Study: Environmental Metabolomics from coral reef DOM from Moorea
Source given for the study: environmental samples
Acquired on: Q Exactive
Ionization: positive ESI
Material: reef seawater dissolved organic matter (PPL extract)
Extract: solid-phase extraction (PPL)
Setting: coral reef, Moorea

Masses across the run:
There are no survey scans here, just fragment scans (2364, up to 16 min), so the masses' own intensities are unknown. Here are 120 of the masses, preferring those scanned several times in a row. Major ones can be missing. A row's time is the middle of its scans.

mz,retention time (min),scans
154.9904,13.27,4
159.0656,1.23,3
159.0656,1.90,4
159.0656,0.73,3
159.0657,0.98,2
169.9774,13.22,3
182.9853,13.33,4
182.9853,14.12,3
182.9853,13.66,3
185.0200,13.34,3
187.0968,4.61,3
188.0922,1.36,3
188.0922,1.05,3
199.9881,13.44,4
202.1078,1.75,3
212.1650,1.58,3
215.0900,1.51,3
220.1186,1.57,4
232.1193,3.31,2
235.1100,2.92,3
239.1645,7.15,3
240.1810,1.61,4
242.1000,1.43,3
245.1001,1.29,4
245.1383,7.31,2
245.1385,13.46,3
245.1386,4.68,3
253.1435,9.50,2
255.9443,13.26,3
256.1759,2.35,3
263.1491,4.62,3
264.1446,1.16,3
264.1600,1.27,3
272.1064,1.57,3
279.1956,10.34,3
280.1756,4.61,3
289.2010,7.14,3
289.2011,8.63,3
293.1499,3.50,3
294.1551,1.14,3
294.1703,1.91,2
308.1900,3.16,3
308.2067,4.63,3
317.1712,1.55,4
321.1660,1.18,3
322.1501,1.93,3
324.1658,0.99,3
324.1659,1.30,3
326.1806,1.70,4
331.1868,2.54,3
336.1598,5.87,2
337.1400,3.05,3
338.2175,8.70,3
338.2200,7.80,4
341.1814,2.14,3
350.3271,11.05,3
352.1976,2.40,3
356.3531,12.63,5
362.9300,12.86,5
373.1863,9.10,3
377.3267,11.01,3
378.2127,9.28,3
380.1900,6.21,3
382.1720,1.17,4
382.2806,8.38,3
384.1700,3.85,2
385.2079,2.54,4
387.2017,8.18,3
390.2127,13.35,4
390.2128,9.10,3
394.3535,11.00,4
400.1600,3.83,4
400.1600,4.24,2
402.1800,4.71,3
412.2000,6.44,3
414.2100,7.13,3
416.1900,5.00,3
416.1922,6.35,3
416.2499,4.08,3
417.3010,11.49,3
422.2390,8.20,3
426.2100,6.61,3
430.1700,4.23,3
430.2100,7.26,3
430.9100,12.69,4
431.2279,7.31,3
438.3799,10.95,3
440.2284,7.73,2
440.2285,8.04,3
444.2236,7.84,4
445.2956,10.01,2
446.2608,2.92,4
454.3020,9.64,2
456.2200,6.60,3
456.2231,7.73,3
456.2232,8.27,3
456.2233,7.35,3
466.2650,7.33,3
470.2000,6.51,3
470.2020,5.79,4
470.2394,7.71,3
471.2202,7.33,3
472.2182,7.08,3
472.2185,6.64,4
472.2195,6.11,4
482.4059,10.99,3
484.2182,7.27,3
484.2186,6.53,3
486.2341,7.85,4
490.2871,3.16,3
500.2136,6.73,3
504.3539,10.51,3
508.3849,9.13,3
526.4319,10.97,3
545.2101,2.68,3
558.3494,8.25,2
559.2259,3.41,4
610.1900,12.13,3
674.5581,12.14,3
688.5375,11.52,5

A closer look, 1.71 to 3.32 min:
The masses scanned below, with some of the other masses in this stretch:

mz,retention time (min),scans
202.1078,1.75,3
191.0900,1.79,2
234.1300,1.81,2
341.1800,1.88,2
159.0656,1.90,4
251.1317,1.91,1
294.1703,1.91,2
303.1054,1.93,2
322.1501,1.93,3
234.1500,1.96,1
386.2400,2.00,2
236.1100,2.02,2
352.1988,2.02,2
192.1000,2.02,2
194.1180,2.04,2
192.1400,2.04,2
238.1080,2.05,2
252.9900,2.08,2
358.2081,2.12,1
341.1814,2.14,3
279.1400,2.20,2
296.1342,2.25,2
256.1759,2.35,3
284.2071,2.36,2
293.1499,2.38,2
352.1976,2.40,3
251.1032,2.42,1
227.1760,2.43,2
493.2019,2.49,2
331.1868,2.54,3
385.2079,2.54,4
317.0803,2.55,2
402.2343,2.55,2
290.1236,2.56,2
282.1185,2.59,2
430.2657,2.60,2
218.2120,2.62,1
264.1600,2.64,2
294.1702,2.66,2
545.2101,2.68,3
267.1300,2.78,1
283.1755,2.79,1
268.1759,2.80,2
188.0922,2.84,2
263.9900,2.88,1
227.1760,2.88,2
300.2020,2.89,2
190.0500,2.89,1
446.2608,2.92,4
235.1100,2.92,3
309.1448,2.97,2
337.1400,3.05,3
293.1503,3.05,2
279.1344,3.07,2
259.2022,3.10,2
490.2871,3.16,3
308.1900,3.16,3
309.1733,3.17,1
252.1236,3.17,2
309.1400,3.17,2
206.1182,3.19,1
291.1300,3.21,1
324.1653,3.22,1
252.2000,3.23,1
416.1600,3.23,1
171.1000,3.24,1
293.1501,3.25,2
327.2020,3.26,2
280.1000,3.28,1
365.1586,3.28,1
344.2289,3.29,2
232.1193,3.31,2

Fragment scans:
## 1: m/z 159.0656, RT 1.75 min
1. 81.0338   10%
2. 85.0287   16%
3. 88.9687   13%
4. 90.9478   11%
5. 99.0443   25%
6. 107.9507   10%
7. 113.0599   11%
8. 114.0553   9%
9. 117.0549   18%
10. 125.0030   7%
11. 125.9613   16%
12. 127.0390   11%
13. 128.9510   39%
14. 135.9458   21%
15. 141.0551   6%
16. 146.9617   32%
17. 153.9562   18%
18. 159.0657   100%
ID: Composition C7H11O4+; not identified further. May be an in-source fragment.

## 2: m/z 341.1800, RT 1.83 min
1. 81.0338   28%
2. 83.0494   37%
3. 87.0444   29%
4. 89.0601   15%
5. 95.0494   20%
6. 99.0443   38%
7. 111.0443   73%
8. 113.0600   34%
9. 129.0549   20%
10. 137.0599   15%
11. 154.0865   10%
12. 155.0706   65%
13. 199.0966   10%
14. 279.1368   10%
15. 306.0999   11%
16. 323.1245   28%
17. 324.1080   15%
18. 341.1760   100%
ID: Low-mass fragments fit 155.0706 C8H11O3+, 154.0865 C8H12NO2+, 129.0549 C6H9O3+, 113.0600 C6H9O2+, 111.0443 C6H7O2+, 99.0443 C5H7O2+, 95.0494 C6H7O+, 89.0601 C4H9O2+, 87.0444 C4H7O2+, 83.0494 C5H7O+, 81.0338 C5H5O+. Often a marker: 89.0601 (polyethylene glycol unit); isomers are possible. Tentative formulas, best first: C14H29O9+ 0.10.

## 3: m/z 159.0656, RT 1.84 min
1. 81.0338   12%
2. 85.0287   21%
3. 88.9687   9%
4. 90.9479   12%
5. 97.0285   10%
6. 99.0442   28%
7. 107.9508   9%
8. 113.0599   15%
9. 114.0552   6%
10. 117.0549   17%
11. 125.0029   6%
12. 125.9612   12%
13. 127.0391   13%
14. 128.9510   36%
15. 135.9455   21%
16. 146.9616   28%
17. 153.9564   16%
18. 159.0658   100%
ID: Ion C7H11O4+, likely [M+H]+ of C7H10O4; structure open.

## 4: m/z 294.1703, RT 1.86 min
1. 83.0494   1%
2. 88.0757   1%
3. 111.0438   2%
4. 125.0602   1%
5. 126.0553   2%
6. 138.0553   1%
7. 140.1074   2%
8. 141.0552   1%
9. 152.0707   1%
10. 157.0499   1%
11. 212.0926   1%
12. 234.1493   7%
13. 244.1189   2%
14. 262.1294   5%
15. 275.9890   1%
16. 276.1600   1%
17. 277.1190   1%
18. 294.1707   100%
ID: Composition C16H24NO4+; not identified further. This scan alone may not settle the call. Confidence 0.97.
Peak formulas, by exact mass:
294.1707 = precursor
276.1600 = C16H22NO3+
234.1493 = C14H20NO2+
212.0926 = C10H14NO4+
157.0499 = C7H9O4+
152.0707 = C8H10NO2+
141.0552 = C7H9O3+
140.1074 = C8H14NO+
138.0553 = C7H8NO2+
126.0553 = C6H8NO2+
125.0602 = C7H9O2+
111.0438 = C6H7O2+
88.0757 = C4H10NO+
83.0494 = C5H7O+

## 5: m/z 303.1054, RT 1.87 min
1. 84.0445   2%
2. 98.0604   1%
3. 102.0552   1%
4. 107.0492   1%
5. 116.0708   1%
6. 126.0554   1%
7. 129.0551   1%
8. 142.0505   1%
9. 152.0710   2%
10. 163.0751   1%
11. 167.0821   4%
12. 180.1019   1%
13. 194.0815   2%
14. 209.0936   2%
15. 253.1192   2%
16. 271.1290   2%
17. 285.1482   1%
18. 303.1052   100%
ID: Tentative composition C11H20NaO8+. This ion alone may not settle the call.

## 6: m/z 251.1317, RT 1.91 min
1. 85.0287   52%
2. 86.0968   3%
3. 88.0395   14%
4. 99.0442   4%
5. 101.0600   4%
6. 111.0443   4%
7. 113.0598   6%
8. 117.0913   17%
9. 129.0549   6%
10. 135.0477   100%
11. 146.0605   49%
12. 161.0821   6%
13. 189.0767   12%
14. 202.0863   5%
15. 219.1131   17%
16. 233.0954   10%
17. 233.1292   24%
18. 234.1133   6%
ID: Low-mass fragments fit 161.0821 C8H9N4+, 117.0913 C6H13O2+.

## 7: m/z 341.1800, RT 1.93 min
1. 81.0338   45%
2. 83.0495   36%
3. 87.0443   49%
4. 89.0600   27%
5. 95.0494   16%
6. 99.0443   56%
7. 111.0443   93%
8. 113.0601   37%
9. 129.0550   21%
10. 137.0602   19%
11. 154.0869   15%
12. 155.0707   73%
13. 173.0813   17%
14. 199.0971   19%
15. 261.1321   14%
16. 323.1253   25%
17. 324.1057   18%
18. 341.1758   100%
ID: Low-mass fragments fit 173.0813 C8H13O4+, 155.0707 C8H11O3+, 154.0869 C8H12NO2+, 137.0602 C8H9O2+, 129.0550 C6H9O3+, 113.0601 C6H9O2+, 111.0443 C6H7O2+, 99.0443 C5H7O2+, 95.0494 C6H7O+, 89.0600 C4H9O2+, 87.0443 C4H7O2+, 83.0495 C5H7O+, 81.0338 C5H5O+. Often a marker: 89.0600 (polyethylene glycol unit); isomers are possible. Tentative formulas, best first: C14H29O9+ 0.11.

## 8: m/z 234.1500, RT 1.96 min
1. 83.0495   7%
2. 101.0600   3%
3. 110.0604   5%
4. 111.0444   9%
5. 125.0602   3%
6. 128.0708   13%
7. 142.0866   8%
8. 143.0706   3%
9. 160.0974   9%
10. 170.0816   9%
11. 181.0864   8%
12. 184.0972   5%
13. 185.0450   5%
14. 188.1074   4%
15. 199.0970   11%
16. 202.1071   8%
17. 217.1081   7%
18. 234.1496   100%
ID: Composition C14H20NO2+; not identified further. Confidence 1.00.
Peak formulas, by exact mass:
234.1496 = precursor
188.1074 = C12H14NO+
142.0866 = C7H12NO2+
128.0708 = C6H10NO2+
125.0602 = C7H9O2+
111.0444 = C6H7O2+
110.0604 = C6H8NO+
101.0600 = C5H9O2+
83.0495 = C5H7O+

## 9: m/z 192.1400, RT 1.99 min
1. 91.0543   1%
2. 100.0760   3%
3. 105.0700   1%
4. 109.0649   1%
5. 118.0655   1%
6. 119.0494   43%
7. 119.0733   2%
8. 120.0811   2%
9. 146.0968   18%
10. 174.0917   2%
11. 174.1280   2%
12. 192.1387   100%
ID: Ion C12H18NO+, likely [M+H]+ of C12H17NO; structure open. Confidence 0.88.
Ranked candidates for C12H17NO [M+H]+:
DEET, CCN(CC)C(=O)c1cccc(C)c1, p=0.23
not listed, p=0.77
Peak formulas, by exact mass:
192.1387 = precursor
174.1280 = C12H16N+
146.0968 = C10H12N+
120.0811 = C8H10N+
119.0494 = C8H7O+
100.0760 = C5H10NO+

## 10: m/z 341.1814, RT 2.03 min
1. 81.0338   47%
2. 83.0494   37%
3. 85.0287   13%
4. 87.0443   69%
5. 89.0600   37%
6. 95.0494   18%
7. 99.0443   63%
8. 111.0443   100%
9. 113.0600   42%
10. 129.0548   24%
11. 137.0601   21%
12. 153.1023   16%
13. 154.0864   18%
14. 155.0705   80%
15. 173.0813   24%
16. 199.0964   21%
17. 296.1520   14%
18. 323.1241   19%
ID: Low-mass fragments fit 154.0864 C8H12NO2+, 153.1023 C8H13N2O+, 137.0601 C8H9O2+, 129.0548 C6H9O3+, 113.0600 C6H9O2+, 111.0443 C6H7O2+, 99.0443 C5H7O2+, 95.0494 C6H7O+, 89.0600 C4H9O2+, 87.0443 C4H7O2+, 85.0287 C4H5O2+, 83.0494 C5H7O+, 81.0338 C5H5O+. Often a marker: 89.0600 (polyethylene glycol unit); isomers are possible. Tentative formulas, best first: C14H29O9+ 0.45.

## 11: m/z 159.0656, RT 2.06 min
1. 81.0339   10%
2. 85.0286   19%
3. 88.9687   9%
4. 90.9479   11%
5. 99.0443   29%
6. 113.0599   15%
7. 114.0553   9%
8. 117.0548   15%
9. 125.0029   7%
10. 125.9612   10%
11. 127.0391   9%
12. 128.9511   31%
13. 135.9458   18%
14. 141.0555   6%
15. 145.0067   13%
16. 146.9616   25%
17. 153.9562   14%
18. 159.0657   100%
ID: Ion C7H11O4+, likely [M+H]+ of C7H10O4; structure open.

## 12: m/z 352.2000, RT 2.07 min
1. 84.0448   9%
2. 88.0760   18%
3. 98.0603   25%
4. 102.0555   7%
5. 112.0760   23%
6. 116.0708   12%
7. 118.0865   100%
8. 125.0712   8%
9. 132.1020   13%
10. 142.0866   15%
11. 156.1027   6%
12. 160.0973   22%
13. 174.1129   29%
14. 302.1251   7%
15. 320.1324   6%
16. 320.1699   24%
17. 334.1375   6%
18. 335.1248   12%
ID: Low-mass fragments fit 174.1129 C8H16NO3+, 160.0973 C7H14NO3+, 142.0866 C7H12NO2+, 132.1020 C6H14NO2+, 125.0712 C6H9N2O+, 118.0865 C5H12NO2+, 116.0708 C5H10NO2+, 112.0760 C6H10NO+, 102.0555 C4H8NO2+, 98.0603 C5H8NO+, 88.0760 C4H10NO+, 84.0448 C4H6NO+.

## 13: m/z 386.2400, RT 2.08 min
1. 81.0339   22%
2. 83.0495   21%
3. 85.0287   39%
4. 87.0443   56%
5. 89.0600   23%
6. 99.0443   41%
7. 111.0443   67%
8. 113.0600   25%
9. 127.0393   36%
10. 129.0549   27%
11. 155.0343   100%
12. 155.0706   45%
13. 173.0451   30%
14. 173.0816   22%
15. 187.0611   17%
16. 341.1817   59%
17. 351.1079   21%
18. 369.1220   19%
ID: Ion C16H36NO9+, likely [M+NH4]+ of C16H32O9; structure open. This scan alone may not settle the call. Confidence 0.83.
Peak formulas, by exact mass:
341.1817 = C14H29O9+
187.0611 = C8H11O5+
173.0816 = C8H13O4+
173.0451 = C7H9O5+
155.0706 = C8H11O3+
155.0343 = C7H7O4+
129.0549 = C6H9O3+
127.0393 = C6H7O3+
113.0600 = C6H9O2+
111.0443 = C6H7O2+
99.0443 = C5H7O2+
89.0600 = C4H9O2+
87.0443 = C4H7O2+
85.0287 = C4H5O2+
83.0495 = C5H7O+
81.0339 = C5H5O+

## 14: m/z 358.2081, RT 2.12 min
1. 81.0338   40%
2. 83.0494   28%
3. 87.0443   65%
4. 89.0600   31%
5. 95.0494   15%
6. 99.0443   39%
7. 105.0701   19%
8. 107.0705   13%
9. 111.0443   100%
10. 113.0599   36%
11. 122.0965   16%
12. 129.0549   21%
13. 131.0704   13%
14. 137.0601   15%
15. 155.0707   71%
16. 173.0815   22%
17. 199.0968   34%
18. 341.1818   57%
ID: Ion C14H32NO9+, likely [M+NH4]+ of C14H28O9; structure open. Confidence 0.98.
Peak formulas, by exact mass:
341.1818 = C14H29O9+
173.0815 = C8H13O4+
155.0707 = C8H11O3+
137.0601 = C8H9O2+
131.0704 = C6H11O3+
129.0549 = C6H9O3+
113.0599 = C6H9O2+
111.0443 = C6H7O2+
107.0705 = C4H11O3+
105.0701 = C8H9+
99.0443 = C5H7O2+
95.0494 = C6H7O+
89.0600 = C4H9O2+
87.0443 = C4H7O2+
83.0494 = C5H7O+
81.0338 = C5H5O+

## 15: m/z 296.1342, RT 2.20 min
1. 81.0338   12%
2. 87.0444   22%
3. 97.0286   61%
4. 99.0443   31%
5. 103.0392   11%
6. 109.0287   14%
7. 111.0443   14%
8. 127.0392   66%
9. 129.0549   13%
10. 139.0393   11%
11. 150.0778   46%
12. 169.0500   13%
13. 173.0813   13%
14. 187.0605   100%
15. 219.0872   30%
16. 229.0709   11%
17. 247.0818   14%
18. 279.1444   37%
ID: Ion C11H22NO8+, likely [M+NH4]+ of C11H18O8; structure open. Confidence 0.95.
Peak formulas, by exact mass:
247.0818 = C10H15O7+
229.0709 = C10H13O6+
219.0872 = C9H15O6+
187.0605 = C8H11O5+
173.0813 = C8H13O4+
169.0500 = C8H9O4+
139.0393 = C7H7O3+
129.0549 = C6H9O3+
127.0392 = C6H7O3+
111.0443 = C6H7O2+
109.0287 = C6H5O2+
103.0392 = C4H7O3+
99.0443 = C5H7O2+
97.0286 = C5H5O2+
87.0444 = C4H7O2+
81.0338 = C5H5O+

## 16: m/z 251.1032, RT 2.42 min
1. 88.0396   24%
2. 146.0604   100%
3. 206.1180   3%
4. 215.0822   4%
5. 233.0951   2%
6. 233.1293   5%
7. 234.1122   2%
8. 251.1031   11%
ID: Ion C12H15N2O4+, likely [M+H]+ of C12H14N2O4; structure open. Confidence 0.80.
Ranked candidates for C12H14N2O4 [M+H]+:
COC(=O)C(N)CC1(O)C(=O)Nc2ccccc21 (in silico), p=0.10
not listed, p=0.90
Peak formulas, by exact mass:
251.1031 = precursor
215.0822 = C12H11N2O2+
146.0604 = C9H8NO+
88.0396 = C3H6NO2+

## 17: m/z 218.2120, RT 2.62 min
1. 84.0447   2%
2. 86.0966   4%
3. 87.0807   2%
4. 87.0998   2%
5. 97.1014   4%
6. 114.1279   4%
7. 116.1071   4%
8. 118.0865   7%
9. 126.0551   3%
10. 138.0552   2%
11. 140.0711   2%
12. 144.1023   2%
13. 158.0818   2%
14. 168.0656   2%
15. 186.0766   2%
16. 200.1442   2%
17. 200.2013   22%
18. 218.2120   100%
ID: Ion C12H28NO2+, likely [M+H]+ of C12H27NO2; structure open. Confidence 0.98.
Peak formulas, by exact mass:
218.2120 = precursor
200.2013 = C12H26NO+
118.0865 = C5H12NO2+
116.1071 = C6H14NO+
114.1279 = C7H16N+
97.1014 = C7H13+
87.0807 = C5H11O+
86.0966 = C5H12N+

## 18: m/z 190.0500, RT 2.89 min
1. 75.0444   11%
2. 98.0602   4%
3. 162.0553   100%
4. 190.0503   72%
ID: Ion C10H8NO3+, likely [M+H]+ of C10H7NO3; structure open. Confidence 0.94.
Ranked candidates for C10H7NO3 [M+H]+:
Kynurenic acid, O=C(O)c1cc(=O)c2ccccc2[nH]1, p=0.26
(4-oxo-1H-quinolin-2-yl) formate, O=COc1cc(=O)c2ccccc2[nH]1, p=0.03
not listed, p=0.71
Peak formulas, by exact mass:
190.0503 = precursor
162.0553 = C9H8NO2+

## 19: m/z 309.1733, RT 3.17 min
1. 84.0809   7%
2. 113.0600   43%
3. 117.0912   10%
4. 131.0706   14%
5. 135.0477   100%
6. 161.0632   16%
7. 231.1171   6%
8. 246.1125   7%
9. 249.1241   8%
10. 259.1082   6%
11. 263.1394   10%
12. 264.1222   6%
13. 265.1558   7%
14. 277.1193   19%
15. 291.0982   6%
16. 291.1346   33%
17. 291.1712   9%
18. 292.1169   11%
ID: Low-mass fragments fit 131.0706 C6H11O3+, 117.0912 C6H13O2+, 84.0809 C5H10N+.

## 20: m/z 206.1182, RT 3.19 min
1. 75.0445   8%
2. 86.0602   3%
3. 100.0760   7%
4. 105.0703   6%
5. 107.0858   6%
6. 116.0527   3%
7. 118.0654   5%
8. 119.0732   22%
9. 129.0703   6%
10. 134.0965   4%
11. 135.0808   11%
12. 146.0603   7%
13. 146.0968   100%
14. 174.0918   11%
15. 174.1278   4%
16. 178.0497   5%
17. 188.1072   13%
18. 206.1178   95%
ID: Composition C12H16NO2+; not identified further. May be an in-source fragment. Confidence 0.99.
Peak formulas, by exact mass:
206.1178 = precursor
188.1072 = C12H14NO+
174.0918 = C11H12NO+
146.0968 = C10H12N+
146.0603 = C9H8NO+
135.0808 = C9H11O+
134.0965 = C9H12N+
129.0703 = C10H9+
119.0732 = C8H9N+•
118.0654 = C8H8N+
107.0858 = C8H11+
105.0703 = C8H9+
100.0760 = C5H10NO+
75.0445 = C3H7O2+

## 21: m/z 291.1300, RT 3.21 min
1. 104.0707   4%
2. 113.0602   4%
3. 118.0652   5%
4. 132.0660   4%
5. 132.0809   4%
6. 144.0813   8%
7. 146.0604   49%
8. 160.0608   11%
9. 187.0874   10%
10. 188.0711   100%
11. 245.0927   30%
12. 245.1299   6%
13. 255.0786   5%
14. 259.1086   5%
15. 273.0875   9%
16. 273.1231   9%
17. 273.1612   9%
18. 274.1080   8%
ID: Low-mass fragments fit 160.0608 C6H10NO4+.

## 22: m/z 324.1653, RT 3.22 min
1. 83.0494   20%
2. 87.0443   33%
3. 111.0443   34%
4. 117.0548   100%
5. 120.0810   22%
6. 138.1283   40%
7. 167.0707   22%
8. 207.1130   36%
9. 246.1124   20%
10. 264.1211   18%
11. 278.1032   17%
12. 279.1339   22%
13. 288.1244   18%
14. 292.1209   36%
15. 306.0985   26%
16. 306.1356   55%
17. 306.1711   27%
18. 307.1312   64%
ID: Tentative composition C13H26NO8+. This scan alone may not settle the call. Confidence 0.83.
Peak formulas, by exact mass:
167.0707 = C9H11O3+
117.0548 = C5H9O3+
111.0443 = C6H7O2+
87.0443 = C4H7O2+
83.0494 = C5H7O+

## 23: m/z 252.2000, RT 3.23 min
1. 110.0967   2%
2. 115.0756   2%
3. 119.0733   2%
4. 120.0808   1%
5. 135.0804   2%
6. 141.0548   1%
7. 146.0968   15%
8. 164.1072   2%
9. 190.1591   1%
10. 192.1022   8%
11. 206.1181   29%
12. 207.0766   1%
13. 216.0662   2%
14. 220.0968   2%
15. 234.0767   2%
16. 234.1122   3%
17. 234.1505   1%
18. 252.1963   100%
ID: No confident match or formula.

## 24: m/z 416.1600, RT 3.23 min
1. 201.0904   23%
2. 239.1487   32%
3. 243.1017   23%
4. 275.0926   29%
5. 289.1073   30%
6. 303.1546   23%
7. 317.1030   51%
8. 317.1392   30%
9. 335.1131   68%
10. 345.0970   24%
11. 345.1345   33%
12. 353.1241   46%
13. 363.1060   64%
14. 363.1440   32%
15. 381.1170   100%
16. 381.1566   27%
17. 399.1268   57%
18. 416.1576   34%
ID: No confident match or formula.

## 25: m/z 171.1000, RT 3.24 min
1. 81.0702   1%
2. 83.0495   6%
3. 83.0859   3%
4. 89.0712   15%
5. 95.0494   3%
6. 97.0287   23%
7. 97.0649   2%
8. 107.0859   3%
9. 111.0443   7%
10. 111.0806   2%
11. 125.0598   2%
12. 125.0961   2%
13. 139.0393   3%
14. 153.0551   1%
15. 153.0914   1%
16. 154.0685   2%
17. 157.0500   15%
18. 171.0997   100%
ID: Low-mass fragments fit 153.0914 C9H13O2+, 125.0961 C8H13O+, 125.0598 C7H9O2+, 111.0806 C7H11O+, 111.0443 C6H7O2+, 107.0859 C8H11+, 97.0649 C6H9O+, 97.0287 C5H5O2+, 95.0494 C6H7O+, 83.0859 C6H11+, 83.0495 C5H7O+, 81.0702 C6H9+.

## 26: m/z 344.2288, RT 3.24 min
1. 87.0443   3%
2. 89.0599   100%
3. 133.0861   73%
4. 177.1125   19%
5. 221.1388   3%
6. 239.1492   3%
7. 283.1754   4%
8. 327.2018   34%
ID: [M+NH4]+ of C14H30O8: heptaethylene glycol, OCCOCCOCCOCCOCCOCCOCCO. Confidence 0.96. Likely class: Organooxygen compounds.
Ranked candidates for C14H30O8 [M+NH4]+:
heptaethylene glycol, OCCOCCOCCOCCOCCOCCOCCO, p=0.96
not listed, p=0.04
Peak formulas, by exact mass:
327.2018 = C14H31O8+
177.1125 = C8H17O4+ (*CCOCCOCCOCCO)
133.0861 = C6H13O3+ (*CCOCCOCCO)
89.0599 = C4H9O2+ (*CCOCCO)

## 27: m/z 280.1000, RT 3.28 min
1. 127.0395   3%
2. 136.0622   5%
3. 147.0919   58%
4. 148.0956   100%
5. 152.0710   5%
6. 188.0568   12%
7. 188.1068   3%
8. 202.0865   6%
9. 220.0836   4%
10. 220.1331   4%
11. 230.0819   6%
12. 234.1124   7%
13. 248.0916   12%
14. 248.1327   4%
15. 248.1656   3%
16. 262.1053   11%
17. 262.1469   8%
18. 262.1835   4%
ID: Low-mass fragments fit 152.0710 C8H10NO2+.

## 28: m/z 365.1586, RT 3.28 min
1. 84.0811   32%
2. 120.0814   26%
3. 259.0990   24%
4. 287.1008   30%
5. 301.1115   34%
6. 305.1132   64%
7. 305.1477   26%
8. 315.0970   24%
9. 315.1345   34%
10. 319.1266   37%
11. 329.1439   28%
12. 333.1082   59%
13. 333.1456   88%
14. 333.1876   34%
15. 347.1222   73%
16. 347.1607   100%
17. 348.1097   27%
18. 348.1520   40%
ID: Appears at about the same time as scan 26, and the two masses fit one molecule, C14H30O8, as [M+NH4]+ there and [M+K]+ here. Going by this scan only: Low-mass fragments fit 120.0814 C8H10N+, 84.0811 C5H10N+. Often a marker: 120.0814 (phenylalanine immonium), 84.0811 (lysine or pipecolate immonium); isomers are possible.

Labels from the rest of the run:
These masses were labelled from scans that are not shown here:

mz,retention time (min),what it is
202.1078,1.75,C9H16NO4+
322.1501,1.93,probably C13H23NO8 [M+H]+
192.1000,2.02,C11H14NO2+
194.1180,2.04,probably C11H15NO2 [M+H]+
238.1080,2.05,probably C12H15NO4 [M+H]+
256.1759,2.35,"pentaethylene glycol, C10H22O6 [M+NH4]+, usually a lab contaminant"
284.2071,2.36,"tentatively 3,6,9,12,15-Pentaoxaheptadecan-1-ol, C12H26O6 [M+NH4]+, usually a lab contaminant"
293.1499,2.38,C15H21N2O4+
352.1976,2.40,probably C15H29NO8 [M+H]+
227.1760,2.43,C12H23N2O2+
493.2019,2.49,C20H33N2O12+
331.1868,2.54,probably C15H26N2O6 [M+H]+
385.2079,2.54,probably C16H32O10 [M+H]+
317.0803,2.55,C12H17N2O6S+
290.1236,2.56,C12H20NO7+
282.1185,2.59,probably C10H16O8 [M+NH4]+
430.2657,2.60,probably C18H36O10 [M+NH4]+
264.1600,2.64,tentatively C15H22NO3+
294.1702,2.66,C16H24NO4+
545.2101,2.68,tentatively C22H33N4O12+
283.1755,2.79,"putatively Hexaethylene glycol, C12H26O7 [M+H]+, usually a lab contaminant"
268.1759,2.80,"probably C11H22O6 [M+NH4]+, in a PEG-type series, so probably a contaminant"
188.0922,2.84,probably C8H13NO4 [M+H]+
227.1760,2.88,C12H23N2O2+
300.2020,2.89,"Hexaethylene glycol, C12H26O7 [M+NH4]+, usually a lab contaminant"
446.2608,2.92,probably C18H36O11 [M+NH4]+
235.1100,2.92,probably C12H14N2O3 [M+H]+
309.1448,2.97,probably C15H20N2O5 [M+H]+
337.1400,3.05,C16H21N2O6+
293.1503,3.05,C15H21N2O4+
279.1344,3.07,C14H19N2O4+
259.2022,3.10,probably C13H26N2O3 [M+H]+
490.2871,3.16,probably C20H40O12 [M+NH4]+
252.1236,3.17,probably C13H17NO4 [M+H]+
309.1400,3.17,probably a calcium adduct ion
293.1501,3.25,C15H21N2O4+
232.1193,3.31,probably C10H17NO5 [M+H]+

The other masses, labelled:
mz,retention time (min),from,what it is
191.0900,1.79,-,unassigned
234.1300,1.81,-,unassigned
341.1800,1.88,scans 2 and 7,unassigned
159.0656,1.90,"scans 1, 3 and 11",probably C7H10O4 [M+H]+
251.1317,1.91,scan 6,unassigned
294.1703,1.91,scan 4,probably C16H24NO4+
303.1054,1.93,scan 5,tentatively C11H20NaO8+
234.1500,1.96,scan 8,C14H20NO2+
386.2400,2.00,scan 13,probably C16H32O9 [M+NH4]+
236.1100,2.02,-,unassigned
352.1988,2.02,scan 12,unassigned
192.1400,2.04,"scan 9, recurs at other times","probably C12H17NO [M+H]+ (perhaps background, or a peak's tail)"
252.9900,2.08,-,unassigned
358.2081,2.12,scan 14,probably C14H28O9 [M+NH4]+
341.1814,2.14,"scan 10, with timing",probably [M+H]+ of the molecule that gives 358.2081 (C14H28O9)
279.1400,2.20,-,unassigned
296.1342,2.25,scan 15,probably C11H18O8 [M+NH4]+
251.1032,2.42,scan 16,probably C12H14N2O4 [M+H]+
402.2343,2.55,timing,probably [M+NH4]+ of the molecule that gives 385.2079 (C16H32O10)
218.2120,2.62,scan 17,probably C12H27NO2 [M+H]+
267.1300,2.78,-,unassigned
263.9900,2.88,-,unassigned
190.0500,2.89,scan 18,probably C10H7NO3 [M+H]+
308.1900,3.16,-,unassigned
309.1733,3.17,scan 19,unassigned
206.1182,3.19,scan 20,C12H16NO2+
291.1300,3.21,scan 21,unassigned
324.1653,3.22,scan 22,tentatively C13H26NO8+
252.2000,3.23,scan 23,unassigned
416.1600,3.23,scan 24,unassigned
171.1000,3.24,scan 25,unassigned
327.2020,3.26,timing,"probably [M+H]+ of the molecule that gives 344.2289 (heptaethylene glycol), usually a lab contaminant"
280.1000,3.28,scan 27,unassigned
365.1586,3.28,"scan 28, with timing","probably [M+K]+ of the molecule that gives 344.2289 (heptaethylene glycol), usually a lab contaminant"
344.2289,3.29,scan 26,"heptaethylene glycol, C14H30O8 [M+NH4]+, usually a lab contaminant"

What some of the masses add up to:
- At 2.12 min, 2 masses probably come from one molecule, C14H28O9: 358.2081 [M+NH4]+ and 341.1814 [M+H]+.
- At 2.54 min, 2 masses probably come from one molecule, C16H32O10: 385.2079 [M+H]+ and 402.2343 [M+NH4]+.
- At 3.29 min, 3 masses probably come from one molecule, heptaethylene glycol (C14H30O8), usually a lab contaminant: 344.2289 [M+NH4]+, 327.2020 [M+H]+ and 365.1586 [M+K]+.